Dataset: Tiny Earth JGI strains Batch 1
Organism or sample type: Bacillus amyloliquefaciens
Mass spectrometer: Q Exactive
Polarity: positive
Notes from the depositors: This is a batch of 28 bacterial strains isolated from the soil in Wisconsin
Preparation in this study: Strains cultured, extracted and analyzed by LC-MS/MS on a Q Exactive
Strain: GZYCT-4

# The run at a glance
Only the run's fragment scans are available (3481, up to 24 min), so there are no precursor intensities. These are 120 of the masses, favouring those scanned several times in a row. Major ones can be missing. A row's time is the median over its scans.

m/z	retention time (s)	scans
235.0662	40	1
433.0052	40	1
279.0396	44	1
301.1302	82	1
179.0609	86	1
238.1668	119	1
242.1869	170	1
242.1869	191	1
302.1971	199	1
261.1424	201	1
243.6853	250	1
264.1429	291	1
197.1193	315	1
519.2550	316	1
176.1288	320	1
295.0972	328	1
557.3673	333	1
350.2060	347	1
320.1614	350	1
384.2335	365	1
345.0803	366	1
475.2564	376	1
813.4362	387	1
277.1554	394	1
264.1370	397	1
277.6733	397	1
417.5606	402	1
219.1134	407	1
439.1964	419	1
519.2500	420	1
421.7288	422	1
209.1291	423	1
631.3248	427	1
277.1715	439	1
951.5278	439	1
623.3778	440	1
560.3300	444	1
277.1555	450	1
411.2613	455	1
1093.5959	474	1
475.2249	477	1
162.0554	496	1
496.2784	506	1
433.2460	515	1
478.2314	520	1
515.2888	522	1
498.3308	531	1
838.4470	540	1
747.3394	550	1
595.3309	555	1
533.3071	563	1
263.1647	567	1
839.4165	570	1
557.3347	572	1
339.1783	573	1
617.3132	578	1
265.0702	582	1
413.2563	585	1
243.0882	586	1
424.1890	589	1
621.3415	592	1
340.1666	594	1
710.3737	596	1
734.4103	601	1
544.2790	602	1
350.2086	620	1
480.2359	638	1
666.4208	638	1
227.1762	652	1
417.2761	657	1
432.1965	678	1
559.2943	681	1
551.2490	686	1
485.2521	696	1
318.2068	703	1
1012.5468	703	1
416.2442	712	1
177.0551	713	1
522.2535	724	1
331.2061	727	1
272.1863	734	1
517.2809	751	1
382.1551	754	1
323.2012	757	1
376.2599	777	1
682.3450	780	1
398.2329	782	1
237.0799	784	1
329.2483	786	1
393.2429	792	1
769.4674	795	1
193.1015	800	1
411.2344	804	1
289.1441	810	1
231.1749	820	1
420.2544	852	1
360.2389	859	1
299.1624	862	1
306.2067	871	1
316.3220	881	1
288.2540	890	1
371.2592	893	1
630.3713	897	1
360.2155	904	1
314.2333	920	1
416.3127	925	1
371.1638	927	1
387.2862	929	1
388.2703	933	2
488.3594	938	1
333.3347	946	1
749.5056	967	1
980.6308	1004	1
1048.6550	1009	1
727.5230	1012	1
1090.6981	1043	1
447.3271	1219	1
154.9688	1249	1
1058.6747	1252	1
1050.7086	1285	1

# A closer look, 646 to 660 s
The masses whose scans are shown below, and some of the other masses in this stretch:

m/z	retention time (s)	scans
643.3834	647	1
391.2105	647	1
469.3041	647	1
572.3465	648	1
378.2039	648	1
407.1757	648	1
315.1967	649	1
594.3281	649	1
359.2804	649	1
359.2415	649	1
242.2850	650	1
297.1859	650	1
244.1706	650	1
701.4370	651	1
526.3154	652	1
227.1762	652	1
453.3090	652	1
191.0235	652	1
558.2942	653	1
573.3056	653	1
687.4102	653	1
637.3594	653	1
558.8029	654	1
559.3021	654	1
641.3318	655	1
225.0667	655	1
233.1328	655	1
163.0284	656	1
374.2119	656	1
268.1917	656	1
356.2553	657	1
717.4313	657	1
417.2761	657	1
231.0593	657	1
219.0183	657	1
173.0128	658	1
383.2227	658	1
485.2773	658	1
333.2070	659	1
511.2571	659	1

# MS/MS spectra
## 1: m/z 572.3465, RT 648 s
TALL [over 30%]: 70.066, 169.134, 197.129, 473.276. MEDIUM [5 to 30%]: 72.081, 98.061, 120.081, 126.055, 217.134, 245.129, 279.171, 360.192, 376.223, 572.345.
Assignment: Tentatively CC(C)CC(NC(=O)C(Cc1ccccc1)NC(=O)C1CCCN1C(=O)C1CCCN1C(=O)C(N)C(C)C)C(=O)O or a related isomer (C30H45N5O6, [M+H]+). Confidence 0.52.
Peak formulas, by exact mass: 572.345 precursor; 473.276 C25H37N4O5+ (C5H9NO lost); 376.223 C20H30N3O4+; 279.171 C15H23N2O3+; 245.129 C14H17N2O2+; 217.134 C13H17N2O+; 197.129 C10H17N2O2+; 169.134 C9H17N2O+; 126.055 C6H8NO2+; 120.081 C8H10N+; 98.061 C5H8NO+; 72.081 C4H10N+; 70.066 C4H8N+

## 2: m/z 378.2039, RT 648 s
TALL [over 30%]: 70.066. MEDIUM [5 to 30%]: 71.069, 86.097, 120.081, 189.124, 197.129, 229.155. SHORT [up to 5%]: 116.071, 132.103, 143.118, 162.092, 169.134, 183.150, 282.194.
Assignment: Tentative composition C19H28N3O5+. Another ion of the same compound would help confirm this. Confidence 0.67.
Peak formulas, by exact mass: 229.155 C11H21N2O3+; 197.129 C10H17N2O2+; 189.124 C8H17N2O3+; 162.092 C10H12NO+; 120.081 C8H10N+; 116.071 C5H10NO2+; 86.097 C5H12N+; 70.066 C4H8N+

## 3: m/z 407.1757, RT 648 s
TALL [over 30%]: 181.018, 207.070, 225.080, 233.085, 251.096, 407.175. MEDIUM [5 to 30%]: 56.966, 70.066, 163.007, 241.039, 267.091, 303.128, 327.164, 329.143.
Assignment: Probably not a sample metabolite as such: calcium adduct ion, CaC17H34NO5Cl+. Confidence 0.56.

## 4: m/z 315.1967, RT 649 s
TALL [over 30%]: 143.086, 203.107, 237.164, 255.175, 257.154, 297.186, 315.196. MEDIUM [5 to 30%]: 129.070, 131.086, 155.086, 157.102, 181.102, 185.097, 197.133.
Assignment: Neutral losses: H2O to 297.186, C2H4O2 to 255.175. Small ions: 157.102 C12H13+, 155.086 C12H11+, 143.086 C11H11+, 131.086 C10H11+, 129.070 C10H9+.

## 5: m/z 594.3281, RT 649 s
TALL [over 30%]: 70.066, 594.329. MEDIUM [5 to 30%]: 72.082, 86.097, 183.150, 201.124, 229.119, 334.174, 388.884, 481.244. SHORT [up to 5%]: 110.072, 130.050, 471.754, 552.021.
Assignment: C27H44N7O8+; most likely C27H43N7O8 as [M+H]+. No structure assigned. This scan alone may not settle the call. Confidence 0.84.
Peak formulas, by exact mass: 594.329 precursor; 229.119 C10H17N2O4+; 201.124 C9H17N2O3+; 183.150 C10H19N2O+; 130.050 C5H8NO3+; 110.072 C5H8N3+; 86.097 C5H12N+; 72.082 C4H10N+; 70.066 C4H8N+
Possible structures for C27H43N7O8 [M+H]+ (probability): CCC(C)C(NC(=O)C1CCCN1C(=O)CNC(=O)C1CCCN1)C(=O)N1CCCC1C(=O)NC(CC(N)=O)C(=O)O, p=47%; other, p=53%

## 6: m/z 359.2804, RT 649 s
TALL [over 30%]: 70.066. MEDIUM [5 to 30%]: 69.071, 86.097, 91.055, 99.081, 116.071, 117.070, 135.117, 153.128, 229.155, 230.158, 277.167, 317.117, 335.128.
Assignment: Small ions: 153.128 C10H17O+, 135.117 C10H15+, 117.070 C9H9+, 116.071 C5H10NO2+, 99.081 C6H11O+, 91.055 C7H7+, 86.097 C5H12N+.

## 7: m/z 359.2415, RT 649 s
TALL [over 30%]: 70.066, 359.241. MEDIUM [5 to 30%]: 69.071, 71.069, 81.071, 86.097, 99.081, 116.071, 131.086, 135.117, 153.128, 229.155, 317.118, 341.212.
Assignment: Small ions: 153.128 C10H17O+, 135.117 C10H15+, 131.086 C10H11+, 116.071 C5H10NO2+, 99.081 C6H11O+, 86.097 C5H12N+.

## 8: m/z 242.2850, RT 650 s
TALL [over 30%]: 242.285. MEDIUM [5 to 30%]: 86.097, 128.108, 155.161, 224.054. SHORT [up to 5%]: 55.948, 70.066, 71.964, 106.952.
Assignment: Ion formula C16H36N+; adduct and structure open.

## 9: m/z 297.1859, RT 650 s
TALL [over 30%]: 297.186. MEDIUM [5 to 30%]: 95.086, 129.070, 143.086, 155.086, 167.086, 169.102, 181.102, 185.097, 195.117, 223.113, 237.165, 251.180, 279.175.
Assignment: Ion formula C20H25O2+; adduct and structure open. Confidence 1.00.
Peak formulas, by exact mass: 297.186 precursor; 279.175 C20H23O+ (H2O lost); 251.180 C19H23+ (CH2O2 lost); 237.165 C18H21+ (C2H4O2 lost); 223.113 C16H15O+ (C4H10O lost); 195.117 C15H15+; 185.097 C13H13O+; 181.102 C14H13+; 169.102 C13H13+; 167.086 C13H11+; 155.086 C12H11+; 143.086 C11H11+; 129.070 C10H9+; 95.086 C7H11+

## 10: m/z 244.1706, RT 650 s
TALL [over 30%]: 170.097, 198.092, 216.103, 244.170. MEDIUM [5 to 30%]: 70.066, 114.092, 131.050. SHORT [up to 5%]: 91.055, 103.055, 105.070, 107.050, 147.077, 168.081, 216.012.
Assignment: Small ions: 170.097 C12H12N+, 114.092 C6H12NO+, 107.050 C7H7O+, 105.070 C8H9+, 103.055 C8H7+, 91.055 C7H7+.

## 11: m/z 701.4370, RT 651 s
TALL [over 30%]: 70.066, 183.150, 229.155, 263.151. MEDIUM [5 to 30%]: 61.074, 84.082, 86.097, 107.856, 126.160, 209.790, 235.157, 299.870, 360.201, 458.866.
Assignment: Tentative composition C35H57N8O7+. Confidence 0.73.
Peak formulas, by exact mass: 360.201 C13H26N7O5+; 263.151 C13H19N4O2+; 235.157 C12H19N4O+; 229.155 C11H21N2O3+; 183.150 C10H19N2O+; 86.097 C5H12N+; 84.082 C5H10N+; 70.066 C4H8N+

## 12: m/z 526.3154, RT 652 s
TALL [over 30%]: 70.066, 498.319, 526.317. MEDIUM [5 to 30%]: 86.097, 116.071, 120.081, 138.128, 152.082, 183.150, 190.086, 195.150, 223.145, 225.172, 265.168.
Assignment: Small ions: 152.082 C7H10N3O+, 138.128 C9H16N+, 120.081 C8H10N+, 116.071 C5H10NO2+.

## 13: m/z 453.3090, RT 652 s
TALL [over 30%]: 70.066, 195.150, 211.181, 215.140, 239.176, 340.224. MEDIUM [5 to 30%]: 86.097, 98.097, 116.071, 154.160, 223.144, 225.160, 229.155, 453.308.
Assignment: C23H41N4O5+; most likely C23H40N4O5 as [M+H]+. No structure assigned. Confidence 0.93.
Peak formulas, by exact mass: 453.308 precursor; 340.224 C17H30N3O4+; 239.176 C13H23N2O2+; 229.155 C11H21N2O3+; 225.160 C12H21N2O2+; 223.144 C12H19N2O2+; 215.140 C10H19N2O3+; 211.181 C12H23N2O+; 195.150 C11H19N2O+; 154.160 C10H20N+; 116.071 C5H10NO2+; 98.097 C6H12N+; 86.097 C5H12N+; 70.066 C4H8N+

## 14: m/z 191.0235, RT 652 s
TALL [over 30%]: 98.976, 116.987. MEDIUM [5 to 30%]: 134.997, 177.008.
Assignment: Probably not a sample metabolite as such: calcium adduct ion, CaC5H11O5+. Confidence 0.88.

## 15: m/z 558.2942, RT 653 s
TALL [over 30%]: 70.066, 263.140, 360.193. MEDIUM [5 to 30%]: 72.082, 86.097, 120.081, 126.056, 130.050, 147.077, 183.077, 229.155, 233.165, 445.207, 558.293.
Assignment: C28H40N5O7+; most likely C28H39N5O7 as [M+H]+. No structure assigned. Confidence 0.96.
Peak formulas, by exact mass: 558.293 precursor; 360.193 C19H26N3O4+; 263.140 C14H19N2O3+; 233.165 C14H21N2O+; 229.155 C11H21N2O3+; 183.077 C8H11N2O3+; 147.077 C5H11N2O3+; 130.050 C5H8NO3+; 126.056 C6H8NO2+; 120.081 C8H10N+; 86.097 C5H12N+; 72.082 C4H10N+; 70.066 C4H8N+

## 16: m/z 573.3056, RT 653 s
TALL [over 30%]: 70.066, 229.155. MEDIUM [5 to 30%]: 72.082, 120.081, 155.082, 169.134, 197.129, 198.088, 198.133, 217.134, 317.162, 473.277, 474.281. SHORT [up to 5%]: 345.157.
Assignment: C28H41N6O7+; most likely C28H40N6O7 as [M+H]+. No structure assigned. This scan alone may not settle the call. Confidence 0.78.
Peak formulas, by exact mass: 473.277 C25H37N4O5+; 345.157 C17H21N4O4+; 229.155 C11H21N2O3+; 217.134 C13H17N2O+; 198.088 C8H12N3O3+; 197.129 C10H17N2O2+; 169.134 C9H17N2O+; 155.082 C7H11N2O2+; 120.081 C8H10N+; 72.082 C4H10N+; 70.066 C4H8N+

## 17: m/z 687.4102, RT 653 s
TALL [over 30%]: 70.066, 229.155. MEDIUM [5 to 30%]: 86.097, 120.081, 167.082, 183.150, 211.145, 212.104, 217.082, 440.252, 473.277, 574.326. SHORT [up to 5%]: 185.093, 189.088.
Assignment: C35H55N6O8+; most likely C35H54N6O8 as [M+H]+. No structure assigned. Confidence 0.92.
Peak formulas, by exact mass: 574.326 C29H44N5O7+; 473.277 C25H37N4O5+; 440.252 C20H34N5O6+; 229.155 C11H21N2O3+; 217.082 C8H13N2O5+; 212.104 C9H14N3O3+; 211.145 C11H19N2O2+; 185.093 C8H13N2O3+; 183.150 C10H19N2O+; 167.082 C8H11N2O2+; 120.081 C8H10N+; 86.097 C5H12N+; 70.066 C4H8N+

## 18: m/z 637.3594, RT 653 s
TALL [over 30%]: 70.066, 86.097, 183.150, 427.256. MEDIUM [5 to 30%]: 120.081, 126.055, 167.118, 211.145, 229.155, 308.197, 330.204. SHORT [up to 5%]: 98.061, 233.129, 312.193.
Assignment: C30H49N6O9+; most likely C30H48N6O9 as [M+H]+. No structure assigned. This scan alone may not settle the call. Confidence 0.81.
Peak formulas, by exact mass: 427.256 C20H35N4O6+; 330.204 C15H28N3O5+; 312.193 C15H26N3O4+; 308.197 C16H26N3O3+; 233.129 C13H17N2O2+; 229.155 C11H21N2O3+; 211.145 C11H19N2O2+; 183.150 C10H19N2O+; 167.118 C9H15N2O+; 126.055 C6H8NO2+; 120.081 C8H10N+; 98.061 C5H8NO+; 86.097 C5H12N+; 70.066 C4H8N+
Possible structures for C30H48N6O9 [M+H]+ (probability): CCC(C)C(NC(=O)C1CCCN1C(=O)C1CCCN1C(=O)C(NC(=O)C1CCC(=O)N1)C(C)C)C(=O)NC(C(=O)O)C(C)O (in silico), p=6%; CC(C)CC(NC(=O)C1CCCN1C(=O)C1CCCN1C(=O)C(NC(=O)C1CCC(=O)N1)C(C)C)C(=O)NC(C(=O)O)C(C)O (in silico), p=5%; other, p=89%

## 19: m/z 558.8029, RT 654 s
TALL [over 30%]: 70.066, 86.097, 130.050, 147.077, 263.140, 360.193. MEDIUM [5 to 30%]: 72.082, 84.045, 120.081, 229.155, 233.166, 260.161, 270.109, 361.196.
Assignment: Small ions: 147.077 C5H11N2O3+, 130.050 C5H8NO3+, 120.081 C8H10N+, 86.097 C5H12N+, 84.045 C4H6NO+.

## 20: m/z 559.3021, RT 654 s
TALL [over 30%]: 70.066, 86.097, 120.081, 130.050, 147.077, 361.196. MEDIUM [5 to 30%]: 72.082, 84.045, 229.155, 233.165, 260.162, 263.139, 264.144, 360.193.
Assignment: Small ions: 147.077 C5H11N2O3+, 130.050 C5H8NO3+, 120.081 C8H10N+, 86.097 C5H12N+, 84.045 C4H6NO+.

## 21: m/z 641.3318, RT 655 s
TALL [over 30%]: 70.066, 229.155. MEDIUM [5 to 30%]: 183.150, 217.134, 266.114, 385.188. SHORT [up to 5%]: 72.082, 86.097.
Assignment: C32H45N6O8+; most likely C32H44N6O8 as [M+H]+. No structure assigned. Confidence 0.90. Class: Carboxylic acids and derivatives.
Peak formulas, by exact mass: 385.188 C20H25N4O4+; 266.114 C12H16N3O4+; 229.155 C11H21N2O3+; 217.134 C13H17N2O+; 183.150 C10H19N2O+; 70.066 C4H8N+

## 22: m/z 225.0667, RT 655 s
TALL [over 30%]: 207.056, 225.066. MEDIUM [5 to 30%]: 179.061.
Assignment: [M+H]+ of C13H8N2O2, probably phenazine-1-carboxylic acid, O=C(O)c1cccc2nc3ccccc3nc12. Confidence 0.72.
Peak formulas, by exact mass: 225.066 precursor; 207.056 C13H7N2O+ (H2O lost); 179.061 C12H7N2+ (CH2O2 lost)
Possible structures for C13H8N2O2 [M+H]+ (probability): phenazine-1-carboxylic acid, O=C(O)c1cccc2nc3ccccc3nc12, p=72%; benzo[c]cinnoline-4-carboxylic acid, O=C(O)c1cccc2c1nnc1ccccc12, p=5%; benzo[b][1,8]naphthyridine-9-carboxylic acid, O=C(O)c1cccc2cc3cccnc3nc12, p=4%; benzo[b][1,5]naphthyridine-6-carboxylic acid, O=C(O)c1cccc2cc3ncccc3nc12, p=4%; other, p=15%

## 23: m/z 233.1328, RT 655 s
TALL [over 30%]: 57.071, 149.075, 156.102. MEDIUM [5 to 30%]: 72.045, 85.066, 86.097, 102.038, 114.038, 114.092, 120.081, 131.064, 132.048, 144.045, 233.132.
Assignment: C10H21N2O2S+; most likely C10H20N2O2S as [M+H]+. No structure assigned. Confidence 0.99. Class: Carboxylic acids and derivatives.
Peak formulas, by exact mass: 233.132 precursor; 156.102 C8H14NO2+ (C2H7NS lost); 149.075 C5H13N2OS+ (C5H8O lost); 132.048 C5H10NOS+; 131.064 C5H11N2S+; 120.081 C8H10N+; 114.092 C6H12NO+; 114.038 C5H8NS+; 102.038 C4H8NS+; 86.097 C5H12N+; 85.066 C5H9O+; 72.045 C3H6NO+; 57.071 C4H9+
Possible structures for C10H20N2O2S [M+H]+ (probability): CCC(C)C(=O)NCCC(=O)NCCS (in silico), p=15%; other, p=85%

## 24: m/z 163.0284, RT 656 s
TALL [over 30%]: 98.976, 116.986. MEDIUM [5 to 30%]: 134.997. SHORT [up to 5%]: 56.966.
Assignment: Likely inorganic or metal-containing ion. Confidence 0.80.

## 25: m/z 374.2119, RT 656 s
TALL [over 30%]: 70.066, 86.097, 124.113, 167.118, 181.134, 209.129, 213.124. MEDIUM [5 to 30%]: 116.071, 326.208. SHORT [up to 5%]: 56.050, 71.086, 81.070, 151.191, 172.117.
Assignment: Tentative composition C17H32N3O4S+. Confidence 0.68.
Peak formulas, by exact mass: 326.208 C16H28N3O4+ (CH4S lost); 213.124 C10H17N2O3+; 209.129 C11H17N2O2+; 181.134 C10H17N2O+; 167.118 C9H15N2O+; 124.113 C8H14N+; 116.071 C5H10NO2+; 86.097 C5H12N+; 70.066 C4H8N+; 56.050 C3H6N+

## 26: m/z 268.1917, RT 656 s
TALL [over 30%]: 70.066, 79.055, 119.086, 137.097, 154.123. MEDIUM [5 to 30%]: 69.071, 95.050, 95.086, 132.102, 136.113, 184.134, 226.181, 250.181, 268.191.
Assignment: Ion formula C15H26NO3+; adduct and structure open. Confidence 1.00.
Peak formulas, by exact mass: 268.191 precursor; 250.181 C15H24NO2+ (H2O lost); 226.181 C13H24NO2+ (C2H2O lost); 184.134 C10H18NO2+ (C5H8O lost); 154.123 C9H16NO+; 137.097 C9H13O+; 136.113 C9H14N+; 132.102 C6H14NO2+; 119.086 C9H11+; 95.086 C7H11+; 95.050 C6H7O+; 79.055 C6H7+; 70.066 C4H8N+; 69.071 C5H9+

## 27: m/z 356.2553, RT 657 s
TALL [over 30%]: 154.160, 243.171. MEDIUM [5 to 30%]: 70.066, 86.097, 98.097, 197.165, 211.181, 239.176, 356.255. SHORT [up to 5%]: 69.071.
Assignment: C18H34N3O4+; most likely C18H33N3O4 as [M+H]+. No structure assigned. Confidence 0.80.
Peak formulas, by exact mass: 356.255 precursor; 243.171 C12H23N2O3+; 239.176 C13H23N2O2+; 211.181 C12H23N2O+; 197.165 C11H21N2O+; 154.160 C10H20N+; 98.097 C6H12N+; 86.097 C5H12N+; 70.066 C4H8N+

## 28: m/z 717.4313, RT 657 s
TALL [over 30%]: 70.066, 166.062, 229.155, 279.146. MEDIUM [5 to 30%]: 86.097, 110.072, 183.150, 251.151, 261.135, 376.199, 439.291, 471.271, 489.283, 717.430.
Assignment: C35H57N8O8+; most likely C35H56N8O8 as [M+H]+. No structure assigned. Confidence 0.85.
Peak formulas, by exact mass: 717.430 precursor; 489.283 C24H37N6O5+; 471.271 C23H39N2O8+; 229.155 C11H21N2O3+; 183.150 C10H19N2O+; 166.062 C7H8N3O2+; 110.072 C5H8N3+; 86.097 C5H12N+; 70.066 C4H8N+

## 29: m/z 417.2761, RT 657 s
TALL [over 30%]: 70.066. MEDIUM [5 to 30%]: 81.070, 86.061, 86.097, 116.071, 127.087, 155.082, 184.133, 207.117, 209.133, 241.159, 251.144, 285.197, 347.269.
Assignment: Small ions: 155.082 C7H11N2O2+, 127.087 C6H11N2O+, 116.071 C5H10NO2+, 86.097 C5H12N+, 86.061 C4H8NO+, 81.070 C6H9+.

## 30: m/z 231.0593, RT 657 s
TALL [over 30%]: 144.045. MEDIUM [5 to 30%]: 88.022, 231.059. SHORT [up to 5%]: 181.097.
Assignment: Tentatively 3-(4,5-dihydro-1,3-thiazole-2-carbonyl)-1H-indole, O=C(C1=NCCS1)c1c[nH]c2ccccc12 (C12H10N2OS, [M+H]+). Confidence 0.55.
Peak formulas, by exact mass: 231.059 precursor; 144.045 C9H6NO+ (C3H5NS lost); 88.022 C3H6NS+
Possible structures for C12H10N2OS [M+H]+ (probability): 3-(4,5-dihydro-1,3-thiazole-2-carbonyl)-1H-indole, O=C(C1=NCCS1)c1c[nH]c2ccccc12, p=55%; other, p=45%

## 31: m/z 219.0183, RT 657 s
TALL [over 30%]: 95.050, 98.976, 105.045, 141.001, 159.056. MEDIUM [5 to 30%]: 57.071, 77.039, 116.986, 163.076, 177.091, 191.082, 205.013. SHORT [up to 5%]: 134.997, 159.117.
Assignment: Small ions: 105.045 C6H5N2+.

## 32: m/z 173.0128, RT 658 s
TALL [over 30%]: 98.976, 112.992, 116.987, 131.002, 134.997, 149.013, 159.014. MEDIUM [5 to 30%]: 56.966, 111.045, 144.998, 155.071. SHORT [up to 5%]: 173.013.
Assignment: Probably not a sample metabolite as such: calcium adduct ion, CaC5H9O4+. Confidence 0.53.

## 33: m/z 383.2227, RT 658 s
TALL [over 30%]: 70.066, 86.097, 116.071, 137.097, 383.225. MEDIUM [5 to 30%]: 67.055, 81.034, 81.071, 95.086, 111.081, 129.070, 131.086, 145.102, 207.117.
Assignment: Small ions: 145.102 C11H13+, 137.097 C9H13O+, 131.086 C10H11+, 129.070 C10H9+, 116.071 C5H10NO2+, 111.081 C7H11O+, 95.086 C7H11+.

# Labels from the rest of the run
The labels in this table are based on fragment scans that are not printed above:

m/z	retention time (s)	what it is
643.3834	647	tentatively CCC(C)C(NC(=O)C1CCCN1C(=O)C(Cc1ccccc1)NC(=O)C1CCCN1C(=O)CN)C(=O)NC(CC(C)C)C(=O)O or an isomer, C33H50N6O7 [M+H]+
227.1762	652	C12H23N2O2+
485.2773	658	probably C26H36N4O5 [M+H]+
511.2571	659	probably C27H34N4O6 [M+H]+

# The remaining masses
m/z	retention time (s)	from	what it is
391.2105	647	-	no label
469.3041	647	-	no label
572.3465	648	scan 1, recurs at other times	tentatively CC(C)CC(NC(=O)C(Cc1ccccc1)NC(=O)C1CCCN1C(=O)C1CCCN1C(=O)C(N)C(C)C)C(=O)O or an isomer, C30H45N5O6 [M+H]+ (perhaps background, or a peak's tail)
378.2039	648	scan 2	tentatively C19H28N3O5+
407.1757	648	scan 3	probably a calcium adduct ion
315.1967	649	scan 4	no label
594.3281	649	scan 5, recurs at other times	probably C27H43N7O8 [M+H]+ (perhaps background, or a peak's tail)
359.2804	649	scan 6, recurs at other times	no label (perhaps background, or a peak's tail)
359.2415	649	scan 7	no label
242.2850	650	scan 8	probably C16H36N+
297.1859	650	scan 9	C20H25O2+
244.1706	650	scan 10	no label
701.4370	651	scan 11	tentatively C35H57N8O7+
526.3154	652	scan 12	no label
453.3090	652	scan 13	probably C23H40N4O5 [M+H]+
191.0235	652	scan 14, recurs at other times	probably a calcium adduct ion (perhaps background, or a peak's tail)
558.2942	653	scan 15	probably C28H39N5O7 [M+H]+
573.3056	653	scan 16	probably C28H40N6O7 [M+H]+
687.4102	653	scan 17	probably C35H54N6O8 [M+H]+
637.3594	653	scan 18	probably C30H48N6O9 [M+H]+
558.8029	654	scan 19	no label
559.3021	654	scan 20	no label
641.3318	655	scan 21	probably C32H44N6O8 [M+H]+
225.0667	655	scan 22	likely phenazine-1-carboxylic acid, C13H8N2O2 [M+H]+
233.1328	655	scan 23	probably C10H20N2O2S [M+H]+
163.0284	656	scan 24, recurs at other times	probably an inorganic or metal-containing ion (perhaps background, or a peak's tail)
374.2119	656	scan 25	tentatively C17H32N3O4S+
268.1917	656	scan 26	C15H26NO3+
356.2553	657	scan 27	probably C18H33N3O4 [M+H]+
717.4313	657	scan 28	probably C35H56N8O8 [M+H]+
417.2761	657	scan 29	no label
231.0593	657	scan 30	tentatively 3-(4,5-dihydro-1,3-thiazole-2-carbonyl)-1H-indole, C12H10N2OS [M+H]+
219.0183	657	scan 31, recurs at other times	no label (perhaps background, or a peak's tail)
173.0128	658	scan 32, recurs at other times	probably a calcium adduct ion (perhaps background, or a peak's tail)
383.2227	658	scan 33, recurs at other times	no label (perhaps background, or a peak's tail)
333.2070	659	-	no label